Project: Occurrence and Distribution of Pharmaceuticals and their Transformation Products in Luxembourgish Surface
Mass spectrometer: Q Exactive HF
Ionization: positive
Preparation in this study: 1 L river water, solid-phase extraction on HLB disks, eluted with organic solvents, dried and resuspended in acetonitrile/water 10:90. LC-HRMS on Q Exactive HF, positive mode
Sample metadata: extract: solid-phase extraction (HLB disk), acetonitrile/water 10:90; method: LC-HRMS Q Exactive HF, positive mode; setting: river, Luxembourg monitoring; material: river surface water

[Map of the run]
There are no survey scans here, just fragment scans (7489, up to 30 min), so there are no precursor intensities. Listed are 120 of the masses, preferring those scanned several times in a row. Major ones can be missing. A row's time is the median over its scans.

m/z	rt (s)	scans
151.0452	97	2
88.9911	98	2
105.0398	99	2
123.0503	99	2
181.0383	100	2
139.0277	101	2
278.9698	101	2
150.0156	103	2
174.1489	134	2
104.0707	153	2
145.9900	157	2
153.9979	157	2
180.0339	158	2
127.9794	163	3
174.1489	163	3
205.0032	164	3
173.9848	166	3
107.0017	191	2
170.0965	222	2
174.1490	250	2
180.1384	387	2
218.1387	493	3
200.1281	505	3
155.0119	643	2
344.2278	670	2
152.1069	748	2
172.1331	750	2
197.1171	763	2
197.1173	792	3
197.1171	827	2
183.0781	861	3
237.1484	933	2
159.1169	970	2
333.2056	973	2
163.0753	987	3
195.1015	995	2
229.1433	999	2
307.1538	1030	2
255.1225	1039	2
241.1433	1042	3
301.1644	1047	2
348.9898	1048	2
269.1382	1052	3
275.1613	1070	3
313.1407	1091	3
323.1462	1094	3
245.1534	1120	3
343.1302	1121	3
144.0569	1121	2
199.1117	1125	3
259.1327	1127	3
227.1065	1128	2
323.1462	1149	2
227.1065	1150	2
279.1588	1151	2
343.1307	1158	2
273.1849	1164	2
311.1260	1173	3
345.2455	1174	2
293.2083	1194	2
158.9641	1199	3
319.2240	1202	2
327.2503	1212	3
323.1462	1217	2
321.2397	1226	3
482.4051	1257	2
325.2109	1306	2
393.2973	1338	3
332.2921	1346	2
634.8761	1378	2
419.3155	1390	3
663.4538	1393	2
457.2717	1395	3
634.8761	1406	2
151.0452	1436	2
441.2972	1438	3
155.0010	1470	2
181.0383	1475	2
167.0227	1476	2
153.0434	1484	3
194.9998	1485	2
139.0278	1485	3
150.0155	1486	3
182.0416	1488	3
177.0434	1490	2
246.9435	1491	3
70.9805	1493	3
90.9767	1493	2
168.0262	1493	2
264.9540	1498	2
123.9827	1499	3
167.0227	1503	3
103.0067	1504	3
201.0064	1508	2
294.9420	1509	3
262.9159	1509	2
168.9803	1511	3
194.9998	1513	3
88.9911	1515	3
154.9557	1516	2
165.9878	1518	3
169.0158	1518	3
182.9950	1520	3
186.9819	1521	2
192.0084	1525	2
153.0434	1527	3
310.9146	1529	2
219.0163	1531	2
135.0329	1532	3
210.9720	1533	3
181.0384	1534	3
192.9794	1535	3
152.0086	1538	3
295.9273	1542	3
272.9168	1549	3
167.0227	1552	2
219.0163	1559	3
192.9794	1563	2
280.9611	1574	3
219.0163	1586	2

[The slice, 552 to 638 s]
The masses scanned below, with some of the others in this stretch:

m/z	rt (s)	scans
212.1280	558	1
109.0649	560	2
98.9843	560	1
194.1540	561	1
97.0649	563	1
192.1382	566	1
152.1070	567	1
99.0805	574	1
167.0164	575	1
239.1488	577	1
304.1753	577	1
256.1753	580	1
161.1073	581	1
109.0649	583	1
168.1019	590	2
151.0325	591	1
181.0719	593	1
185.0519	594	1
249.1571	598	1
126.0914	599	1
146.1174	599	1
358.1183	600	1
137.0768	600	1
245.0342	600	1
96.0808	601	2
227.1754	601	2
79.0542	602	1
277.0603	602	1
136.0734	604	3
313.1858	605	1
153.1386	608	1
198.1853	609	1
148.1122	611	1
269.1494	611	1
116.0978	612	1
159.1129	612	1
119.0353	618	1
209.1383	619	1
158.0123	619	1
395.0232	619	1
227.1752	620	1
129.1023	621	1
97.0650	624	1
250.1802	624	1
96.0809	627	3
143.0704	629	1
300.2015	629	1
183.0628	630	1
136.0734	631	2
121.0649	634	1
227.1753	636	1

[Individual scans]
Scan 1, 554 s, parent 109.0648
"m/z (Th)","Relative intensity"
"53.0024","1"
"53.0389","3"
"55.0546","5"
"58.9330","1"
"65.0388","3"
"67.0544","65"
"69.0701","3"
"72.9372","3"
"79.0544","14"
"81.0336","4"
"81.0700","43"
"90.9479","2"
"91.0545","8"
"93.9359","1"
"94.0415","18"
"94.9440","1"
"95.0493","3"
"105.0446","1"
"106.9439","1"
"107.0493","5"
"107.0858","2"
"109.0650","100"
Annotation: The ion is C7H9O+.
Peak assignments: 53.0389: C4H5+ (loss of C3H4O) | 55.0546: C4H7+ (loss of C3H2O) | 65.0388: C5H5+ (loss of C2H4O) | 67.0544: C5H7+ (loss of C2H2O) | 79.0544: C6H7+ (loss of CH2O) | 81.0336: C5H5O+ (loss of C2H4) | 81.0700: C6H9+ (loss of CO) | 91.0545: C7H7+ (loss of H2O) | 94.0415: C6H6O+• | 95.0493: C6H7O+ (loss of CH2) | 109.0650: C7H9O+ precursor

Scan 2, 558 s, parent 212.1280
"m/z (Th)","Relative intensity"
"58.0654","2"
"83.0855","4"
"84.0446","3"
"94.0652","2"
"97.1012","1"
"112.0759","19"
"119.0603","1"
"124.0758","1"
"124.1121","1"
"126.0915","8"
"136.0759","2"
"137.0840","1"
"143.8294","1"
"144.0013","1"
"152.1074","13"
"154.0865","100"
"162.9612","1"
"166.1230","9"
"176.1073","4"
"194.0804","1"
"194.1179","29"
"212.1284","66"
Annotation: The ion is C11H18NO3+.
Peak assignments: 83.0855: C6H11+ | 112.0759: C6H10NO+ | 126.0915: C7H12NO+ (loss of C4H6O2) | 152.1074: C9H14NO+ (loss of C2H4O2) | 154.0865: C8H12NO2+ (loss of C3H6O) | 166.1230: C10H16NO+ (loss of CH2O2) | 176.1073: C11H14NO+ (loss of 2 H2O) | 194.1179: C11H16NO2+ (loss of H2O) | 212.1284: C11H18NO3+ precursor

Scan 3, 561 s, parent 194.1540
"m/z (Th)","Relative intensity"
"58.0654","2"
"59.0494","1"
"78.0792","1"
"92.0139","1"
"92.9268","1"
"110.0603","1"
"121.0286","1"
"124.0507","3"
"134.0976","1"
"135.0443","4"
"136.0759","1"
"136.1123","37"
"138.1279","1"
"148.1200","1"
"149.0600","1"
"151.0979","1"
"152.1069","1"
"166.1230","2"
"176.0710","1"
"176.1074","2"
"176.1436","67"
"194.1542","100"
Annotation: C12H20NO+; most likely C12H19NO as [M+H]+. No structure assigned.
Possible structures for C12H19NO [M+H]+ (probability): Etafedrine, CCN(C)C(C)C(O)c1ccccc1 (29%) | 2-(methylamino)-1-(4-propan-2-ylphenyl)ethanol, CNCC(O)c1ccc(C(C)C)cc1 (6%) | 2-(butylamino)-1-phenylethanol, CCCCNCC(O)c1ccccc1 (3%) | not listed (62%)
Peak assignments: 136.1123: C9H14N+ (loss of C3H6O) | 176.1436: C12H18N+ (loss of H2O) | 194.1542: C12H20NO+ precursor

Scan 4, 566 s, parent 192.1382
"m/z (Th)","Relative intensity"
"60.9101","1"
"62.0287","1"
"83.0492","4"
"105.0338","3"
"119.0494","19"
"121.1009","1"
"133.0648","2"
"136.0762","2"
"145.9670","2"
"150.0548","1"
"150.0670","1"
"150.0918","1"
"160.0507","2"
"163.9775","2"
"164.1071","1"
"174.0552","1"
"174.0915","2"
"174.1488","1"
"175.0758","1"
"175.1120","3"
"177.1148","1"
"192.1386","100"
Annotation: The ion is C12H18NO+.
Peak assignments: 83.0492: C5H7O+ | 105.0338: C7H5O+ (loss of C5H13N) | 119.0494: C8H7O+ (loss of C4H11N) | 121.1009: C9H13+ (loss of C3H5NO) | 133.0648: C9H9O+ (loss of C3H9N) | 136.0762: C8H10NO+ (loss of C4H8) | 150.0918: C9H12NO+ (loss of C3H6) | 164.1071: C10H14NO+ (loss of C2H4) | 175.1120: C12H15O+ (loss of NH3) | 192.1386: C12H18NO+ precursor

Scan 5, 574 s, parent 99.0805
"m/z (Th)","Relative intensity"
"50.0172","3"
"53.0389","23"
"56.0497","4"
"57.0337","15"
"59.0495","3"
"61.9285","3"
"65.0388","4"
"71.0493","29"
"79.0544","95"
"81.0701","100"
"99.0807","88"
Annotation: C6H11O+; most likely C6H10O as [M+H]+. No structure assigned.
Possible structures for C6H10O [M+H]+ (probability): Methylpentynol, C#CC(C)(O)CC (17%) | Cyclohexanone, O=C1CCCCC1 (6%) | 1-cyclobutylethanone, CC(=O)C1CCC1 (5%) | not listed (72%)
Peak assignments: 53.0389: C4H5+ (loss of C2H6O) | 57.0337: C3H5O+ (loss of C3H6) | 65.0388: C5H5+ | 71.0493: C4H7O+ (loss of C2H4) | 81.0701: C6H9+ (loss of H2O) | 99.0807: C6H11O+ precursor

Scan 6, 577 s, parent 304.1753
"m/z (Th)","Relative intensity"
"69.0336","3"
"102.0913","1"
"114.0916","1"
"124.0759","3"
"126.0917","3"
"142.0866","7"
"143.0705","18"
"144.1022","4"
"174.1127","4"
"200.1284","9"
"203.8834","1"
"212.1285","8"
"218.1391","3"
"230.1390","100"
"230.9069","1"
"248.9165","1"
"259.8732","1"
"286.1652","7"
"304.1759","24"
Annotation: C14H26NO6+; most likely C14H25NO6 as [M+H]+. No structure assigned.
Peak assignments: 142.0866: C7H12NO2+ | 143.0705: C7H11O3+ | 144.1022: C7H14NO2+ | 200.1284: C10H18NO3+ | 212.1285: C11H18NO3+ (loss of C3H8O3) | 230.1390: C11H20NO4+ (loss of C3H6O2) | 286.1652: C14H24NO5+ (loss of H2O) | 304.1759: C14H26NO6+ precursor

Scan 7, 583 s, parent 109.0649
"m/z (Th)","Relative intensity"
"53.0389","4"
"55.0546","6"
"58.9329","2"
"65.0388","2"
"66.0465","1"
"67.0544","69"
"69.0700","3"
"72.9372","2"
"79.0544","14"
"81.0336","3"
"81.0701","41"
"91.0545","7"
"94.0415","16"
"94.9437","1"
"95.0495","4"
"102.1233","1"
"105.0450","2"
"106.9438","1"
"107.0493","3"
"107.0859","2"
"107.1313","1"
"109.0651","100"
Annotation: The ion is C7H9O+.
Peak assignments: 53.0389: C4H5+ (loss of C3H4O) | 55.0546: C4H7+ (loss of C3H2O) | 67.0544: C5H7+ (loss of C2H2O) | 79.0544: C6H7+ (loss of CH2O) | 81.0701: C6H9+ (loss of CO) | 91.0545: C7H7+ (loss of H2O) | 94.0415: C6H6O+• | 95.0495: C6H7O+ (loss of CH2) | 109.0651: C7H9O+ precursor

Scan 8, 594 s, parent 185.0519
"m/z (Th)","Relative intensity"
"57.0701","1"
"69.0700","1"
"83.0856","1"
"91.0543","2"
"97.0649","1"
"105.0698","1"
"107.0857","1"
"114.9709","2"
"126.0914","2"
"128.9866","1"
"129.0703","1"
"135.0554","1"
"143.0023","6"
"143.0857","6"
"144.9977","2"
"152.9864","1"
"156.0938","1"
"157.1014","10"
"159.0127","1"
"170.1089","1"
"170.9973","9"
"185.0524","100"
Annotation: By mass alone: 107.0857 C8H11+, 105.0698 C8H9+.

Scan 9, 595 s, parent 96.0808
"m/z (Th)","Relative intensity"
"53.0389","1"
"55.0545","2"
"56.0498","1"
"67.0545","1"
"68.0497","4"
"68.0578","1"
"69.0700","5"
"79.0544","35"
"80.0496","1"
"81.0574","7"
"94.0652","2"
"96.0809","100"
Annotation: The ion is C6H10N+.
Peak assignments: 53.0389: C4H5+ (loss of C2H5N) | 55.0545: C4H7+ (loss of C2H3N) | 68.0497: C4H6N+ (loss of C2H4) | 69.0700: C5H9+ (loss of HCN) | 79.0544: C6H7+ (loss of NH3) | 96.0809: C6H10N+ precursor

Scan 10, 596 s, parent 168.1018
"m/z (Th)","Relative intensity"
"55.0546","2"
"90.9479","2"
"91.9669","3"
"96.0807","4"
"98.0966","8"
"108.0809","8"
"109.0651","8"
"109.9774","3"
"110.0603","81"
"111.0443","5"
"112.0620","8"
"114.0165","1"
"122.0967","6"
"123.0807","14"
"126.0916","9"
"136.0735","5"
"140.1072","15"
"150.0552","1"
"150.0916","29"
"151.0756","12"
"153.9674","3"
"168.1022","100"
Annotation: The ion is C9H14NO2+.
Peak assignments: 96.0807: C6H10N+ (loss of C3H4O2) | 98.0966: C6H12N+ (loss of C3H2O2) | 108.0809: C7H10N+ (loss of C2H4O2) | 109.0651: C7H9O+ (loss of C2H5NO) | 110.0603: C6H8NO+ (loss of C3H6O) | 111.0443: C6H7O2+ (loss of C3H7N) | 122.0967: C8H12N+ (loss of CH2O2) | 123.0807: C8H11O+ (loss of CH3NO) | 126.0916: C7H12NO+ (loss of C2H2O) | 140.1072: C8H14NO+ (loss of CO) | 150.0916: C9H12NO+ (loss of H2O) | 151.0756: C9H11O2+ (loss of NH3) | 168.1022: C9H14NO2+ precursor

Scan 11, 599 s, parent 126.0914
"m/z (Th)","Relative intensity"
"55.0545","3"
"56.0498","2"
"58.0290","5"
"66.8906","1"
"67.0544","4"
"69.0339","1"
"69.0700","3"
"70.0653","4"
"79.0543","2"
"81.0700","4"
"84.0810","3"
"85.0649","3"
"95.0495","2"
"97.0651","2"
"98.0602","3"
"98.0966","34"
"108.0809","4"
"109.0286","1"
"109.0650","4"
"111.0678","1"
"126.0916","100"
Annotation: The ion is C7H12NO+.
Peak assignments: 55.0545: C4H7+ (loss of C3H5NO) | 56.0498: C3H6N+ (loss of C4H6O) | 58.0290: C2H4NO+ (loss of C5H8) | 67.0544: C5H7+ (loss of C2H5NO) | 69.0700: C5H9+ (loss of C2H3NO) | 70.0653: C4H8N+ (loss of C3H4O) | 79.0543: C6H7+ (loss of CH5NO) | 81.0700: C6H9+ (loss of CH3NO) | 84.0810: C5H10N+ (loss of C2H2O) | 85.0649: C5H9O+ (loss of C2H3N) | 95.0495: C6H7O+ (loss of CH5N) | 97.0651: C6H9O+ (loss of CH3N) | 98.0602: C5H8NO+ (loss of C2H4) | 98.0966: C6H12N+ (loss of CO) | 108.0809: C7H10N+ (loss of H2O) | 109.0650: C7H9O+ (loss of NH3) | 126.0916: C7H12NO+ precursor

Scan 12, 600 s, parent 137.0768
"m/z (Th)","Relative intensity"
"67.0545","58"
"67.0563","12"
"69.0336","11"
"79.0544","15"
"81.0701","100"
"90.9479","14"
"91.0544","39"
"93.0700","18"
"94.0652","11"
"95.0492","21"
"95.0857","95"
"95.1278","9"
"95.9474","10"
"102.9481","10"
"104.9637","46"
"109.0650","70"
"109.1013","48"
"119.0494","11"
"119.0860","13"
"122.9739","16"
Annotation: Not annotated.

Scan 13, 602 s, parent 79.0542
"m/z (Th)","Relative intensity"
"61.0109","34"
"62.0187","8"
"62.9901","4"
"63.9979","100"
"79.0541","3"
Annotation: Best ion formula, uncertain: C6H7+. Possibly formed in the source.

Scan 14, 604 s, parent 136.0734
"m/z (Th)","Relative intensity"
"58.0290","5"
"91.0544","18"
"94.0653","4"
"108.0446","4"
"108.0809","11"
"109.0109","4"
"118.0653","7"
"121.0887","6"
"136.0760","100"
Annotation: The ion is C8H10NO+.
Peak assignments: 58.0290: C2H4NO+ (loss of C6H6) | 91.0544: C7H7+ (loss of CH3NO) | 94.0653: C6H8N+ (loss of C2H2O) | 108.0446: C6H6NO+ (loss of C2H4) | 108.0809: C7H10N+ (loss of CO) | 118.0653: C8H8N+ (loss of H2O) | 136.0760: C8H10NO+ precursor

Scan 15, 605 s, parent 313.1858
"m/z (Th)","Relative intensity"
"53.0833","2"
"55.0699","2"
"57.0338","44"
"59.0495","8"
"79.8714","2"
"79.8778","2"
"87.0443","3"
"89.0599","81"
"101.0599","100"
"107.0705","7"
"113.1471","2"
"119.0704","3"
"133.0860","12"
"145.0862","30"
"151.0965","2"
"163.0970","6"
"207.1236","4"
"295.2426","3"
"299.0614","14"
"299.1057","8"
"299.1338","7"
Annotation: C13H29O8+; most likely C13H28O8 as [M+H]+. No structure assigned.
Possible structures for C13H28O8 [M+H]+ (probability): OCCOCCOCCOCC(O)COCCOCCO (in silico) (13%) | OCCOCCOCCOCC(CO)OCCOCCO (8%) | OCCOCCOCC(COCCO)OCCOCCO (4%) | pentaerythritol ethoxylate (3/4 EO/OH), OCCOCC(COCCO)(COCCO)COCCO (3%) | not listed (72%)
Peak assignments: 57.0338: C3H5O+ | 59.0495: C3H7O+ | 89.0599: C4H9O2+ | 101.0599: C5H9O2+ | 107.0705: C4H11O3+ | 133.0860: C6H13O3+ | 145.0862: C7H13O3+ | 163.0970: C7H15O4+

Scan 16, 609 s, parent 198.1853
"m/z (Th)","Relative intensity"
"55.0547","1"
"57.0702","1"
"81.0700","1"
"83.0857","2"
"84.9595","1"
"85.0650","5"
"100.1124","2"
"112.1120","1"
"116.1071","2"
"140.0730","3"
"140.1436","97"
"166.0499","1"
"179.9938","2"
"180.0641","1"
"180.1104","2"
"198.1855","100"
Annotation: C12H24NO+; most likely C12H23NO as [M+H]+. No structure assigned.
Peak assignments: 85.0650: C5H9O+ | 140.1436: C9H18N+ (loss of C3H6O) | 198.1855: C12H24NO+ precursor

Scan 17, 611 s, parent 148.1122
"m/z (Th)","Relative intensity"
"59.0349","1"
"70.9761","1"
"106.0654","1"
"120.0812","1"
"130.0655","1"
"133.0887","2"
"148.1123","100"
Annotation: C10H14N+; most likely C10H13N as [M+H]+. No structure assigned.
Possible structures for C10H13N [M+H]+ (probability): Actinidine, Cc1cncc2c1CCC2C (44%) | N-methyl-1,2,3,4-tetrahydroquinoline, CN1CCCc2ccccc21 (11%) | 5,6-bis(ethenyl)-3-methyl-2,3-dihydropyridine, C=CC1=CC(C)CN=C1C=C (11%) | not listed (34%)
Peak assignments: 106.0654: C7H8N+ (loss of C3H6) | 120.0812: C8H10N+ (loss of C2H4) | 148.1123: C10H14N+ precursor

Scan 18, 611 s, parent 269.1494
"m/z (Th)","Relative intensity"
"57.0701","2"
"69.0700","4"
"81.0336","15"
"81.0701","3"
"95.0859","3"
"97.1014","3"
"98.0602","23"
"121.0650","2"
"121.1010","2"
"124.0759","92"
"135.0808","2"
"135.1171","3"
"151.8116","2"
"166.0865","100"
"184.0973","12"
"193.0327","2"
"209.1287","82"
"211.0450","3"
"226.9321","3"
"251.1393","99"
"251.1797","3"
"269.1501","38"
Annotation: C13H21N2O4+; most likely C13H20N2O4 as [M+H]+. No structure assigned.
Possible structures for C13H20N2O4 [M+H]+ (probability): O=C(O)CC(CCN1CCCC1=O)N1CCCC1=O (in silico) (15%) | not listed (85%)
Peak assignments: 81.0336: C5H5O+ | 98.0602: C5H8NO+ | 124.0759: C7H10NO+ | 166.0865: C9H12NO2+ | 184.0973: C9H14NO3+ (loss of C4H7NO) | 209.1287: C11H17N2O2+ (loss of C2H4O2) | 251.1393: C13H19N2O3+ (loss of H2O) | 269.1501: C13H21N2O4+ precursor

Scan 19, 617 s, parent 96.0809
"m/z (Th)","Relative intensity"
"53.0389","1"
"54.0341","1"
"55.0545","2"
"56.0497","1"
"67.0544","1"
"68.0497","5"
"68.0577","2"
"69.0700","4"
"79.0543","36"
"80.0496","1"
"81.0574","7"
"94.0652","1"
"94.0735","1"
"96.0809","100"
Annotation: The ion is C6H10N+.
Peak assignments: 55.0545: C4H7+ (loss of C2H3N) | 68.0497: C4H6N+ (loss of C2H4) | 69.0700: C5H9+ (loss of HCN) | 79.0543: C6H7+ (loss of NH3)

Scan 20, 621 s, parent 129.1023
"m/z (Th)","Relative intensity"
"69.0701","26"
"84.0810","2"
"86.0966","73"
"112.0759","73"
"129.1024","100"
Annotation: Tentatively piperidine-1-carboxamide, NC(=O)N1CCCCC1 (C6H12N2O, [M+H]+).
Possible structures for C6H12N2O [M+H]+ (probability): piperidine-1-carboxamide, NC(=O)N1CCCCC1 (69%) | not listed (31%)
Peak assignments: 69.0701: C5H9+ (loss of CH4N2O) | 86.0966: C5H12N+ (loss of HNCO) | 112.0759: C6H10NO+ (loss of NH3) | 129.1024: C6H13N2O+ precursor

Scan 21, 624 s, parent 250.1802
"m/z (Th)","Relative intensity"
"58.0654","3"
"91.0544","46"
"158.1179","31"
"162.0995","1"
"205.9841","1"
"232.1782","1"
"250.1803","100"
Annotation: C15H24NO2+; most likely C15H24NO2 as [M]+. No structure assigned.
Possible structures for C15H24NO2 [M]+ (probability): C[N+](C)(CCCCCC(=O)O)Cc1ccccc1 (in silico) (23%) | not listed (77%)
Peak assignments: 58.0654: C3H8N+ | 91.0544: C7H7+ | 158.1179: C8H16NO2+ (loss of C7H8) | 250.1803: C15H24NO2+ precursor

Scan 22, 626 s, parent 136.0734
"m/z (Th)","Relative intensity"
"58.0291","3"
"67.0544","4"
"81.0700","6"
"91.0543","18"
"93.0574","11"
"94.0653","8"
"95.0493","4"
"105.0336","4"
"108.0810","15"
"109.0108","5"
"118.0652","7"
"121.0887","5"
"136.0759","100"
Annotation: The ion is C8H10NO+.
Peak assignments: 58.0291: C2H4NO+ (loss of C6H6) | 67.0544: C5H7+ (loss of C3H3NO) | 81.0700: C6H9+ (loss of C2HNO) | 91.0543: C7H7+ (loss of CH3NO) | 93.0574: C6H7N+• | 94.0653: C6H8N+ (loss of C2H2O) | 95.0493: C6H7O+ (loss of C2H3N) | 105.0336: C7H5O+ (loss of CH5N) | 108.0810: C7H10N+ (loss of CO) | 118.0652: C8H8N+ (loss of H2O) | 136.0759: C8H10NO+ precursor

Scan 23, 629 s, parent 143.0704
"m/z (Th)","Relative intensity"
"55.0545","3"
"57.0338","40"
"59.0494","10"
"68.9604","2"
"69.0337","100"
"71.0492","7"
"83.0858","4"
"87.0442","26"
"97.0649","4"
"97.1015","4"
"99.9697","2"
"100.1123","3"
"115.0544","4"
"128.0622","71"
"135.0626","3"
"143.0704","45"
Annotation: The ion is C7H11O3+.
Possible structures for C7H10O3 [M+H]+ (probability): Glycidyl methacrylate, C=C(C)C(=O)OCC1CO1 (16%) | 4-hydroxybut-2-ynyl propanoate, CCC(=O)OCC#CCO (3%) | not listed (81%)
Peak assignments: 57.0338: C3H5O+ (loss of C4H6O2) | 59.0494: C3H7O+ (loss of C4H4O2) | 69.0337: C4H5O+ (loss of C3H6O2) | 71.0492: C4H7O+ (loss of C3H4O2) | 87.0442: C4H7O2+ (loss of C3H4O) | 97.0649: C6H9O+ (loss of CH2O2) | 143.0704: C7H11O3+ precursor

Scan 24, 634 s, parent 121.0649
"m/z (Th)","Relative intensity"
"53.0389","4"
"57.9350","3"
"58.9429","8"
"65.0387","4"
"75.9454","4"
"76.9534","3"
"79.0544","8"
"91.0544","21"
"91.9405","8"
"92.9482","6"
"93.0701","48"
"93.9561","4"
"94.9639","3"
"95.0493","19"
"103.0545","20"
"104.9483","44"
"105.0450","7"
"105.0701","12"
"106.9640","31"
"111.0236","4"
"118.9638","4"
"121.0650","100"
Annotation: The ion is C8H9O+.

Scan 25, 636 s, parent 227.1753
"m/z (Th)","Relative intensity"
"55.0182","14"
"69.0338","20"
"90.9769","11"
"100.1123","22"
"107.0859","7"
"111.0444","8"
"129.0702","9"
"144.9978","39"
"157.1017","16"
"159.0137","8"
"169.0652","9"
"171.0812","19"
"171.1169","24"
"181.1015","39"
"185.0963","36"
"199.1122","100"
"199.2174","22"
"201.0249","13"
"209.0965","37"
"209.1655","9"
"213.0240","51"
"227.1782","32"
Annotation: Best ion formula, uncertain: C12H23N2O2+. A better scan would help confirm this. Much of the strong signal is not assigned to this ion.

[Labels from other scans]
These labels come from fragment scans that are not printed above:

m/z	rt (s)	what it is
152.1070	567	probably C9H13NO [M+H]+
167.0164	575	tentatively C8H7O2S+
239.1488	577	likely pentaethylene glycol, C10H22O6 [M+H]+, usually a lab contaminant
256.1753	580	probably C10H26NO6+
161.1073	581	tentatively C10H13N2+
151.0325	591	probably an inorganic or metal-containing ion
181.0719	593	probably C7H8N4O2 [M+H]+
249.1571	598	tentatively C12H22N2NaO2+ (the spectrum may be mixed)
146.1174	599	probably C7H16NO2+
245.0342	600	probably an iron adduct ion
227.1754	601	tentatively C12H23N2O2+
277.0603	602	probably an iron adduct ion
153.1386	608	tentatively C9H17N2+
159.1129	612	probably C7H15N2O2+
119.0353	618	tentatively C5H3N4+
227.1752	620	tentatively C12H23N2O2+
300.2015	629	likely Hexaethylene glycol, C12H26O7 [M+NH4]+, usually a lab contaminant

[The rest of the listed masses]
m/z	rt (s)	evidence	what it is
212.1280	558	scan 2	C11H18NO3+
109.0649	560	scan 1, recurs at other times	C7H9O+ (perhaps background, or a peak's tail)
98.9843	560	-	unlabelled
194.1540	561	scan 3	probably C12H19NO [M+H]+
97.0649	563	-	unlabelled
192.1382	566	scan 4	C12H18NO+
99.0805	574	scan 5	probably C6H10O [M+H]+
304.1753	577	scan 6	probably C14H25NO6 [M+H]+
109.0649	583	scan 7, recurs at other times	C7H9O+ (perhaps background, or a peak's tail)
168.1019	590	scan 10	C9H14NO2+
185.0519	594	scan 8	unlabelled
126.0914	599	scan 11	C7H12NO+
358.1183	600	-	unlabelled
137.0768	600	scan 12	unlabelled
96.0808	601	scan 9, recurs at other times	C6H10N+ (perhaps background, or a peak's tail)
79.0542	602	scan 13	tentatively C6H7+
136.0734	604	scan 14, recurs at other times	C8H10NO+ (perhaps background, or a peak's tail)
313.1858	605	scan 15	probably C13H28O8 [M+H]+
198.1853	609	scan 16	probably C12H23NO [M+H]+
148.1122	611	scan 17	probably C10H13N [M+H]+
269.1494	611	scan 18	probably C13H20N2O4 [M+H]+
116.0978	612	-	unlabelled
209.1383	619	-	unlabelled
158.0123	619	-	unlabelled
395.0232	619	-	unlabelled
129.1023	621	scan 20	tentatively piperidine-1-carboxamide, C6H12N2O [M+H]+
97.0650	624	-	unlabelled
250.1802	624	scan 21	probably C15H24NO2 [M]+
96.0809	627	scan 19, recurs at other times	C6H10N+ (perhaps background, or a peak's tail)
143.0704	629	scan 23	C7H11O3+
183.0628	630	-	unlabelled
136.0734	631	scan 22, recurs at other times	C8H10NO+ (perhaps background, or a peak's tail)
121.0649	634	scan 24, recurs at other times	probably C8H9O+ (perhaps background, or a peak's tail)
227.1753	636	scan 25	tentatively C12H23N2O2+ (the spectrum may be mixed)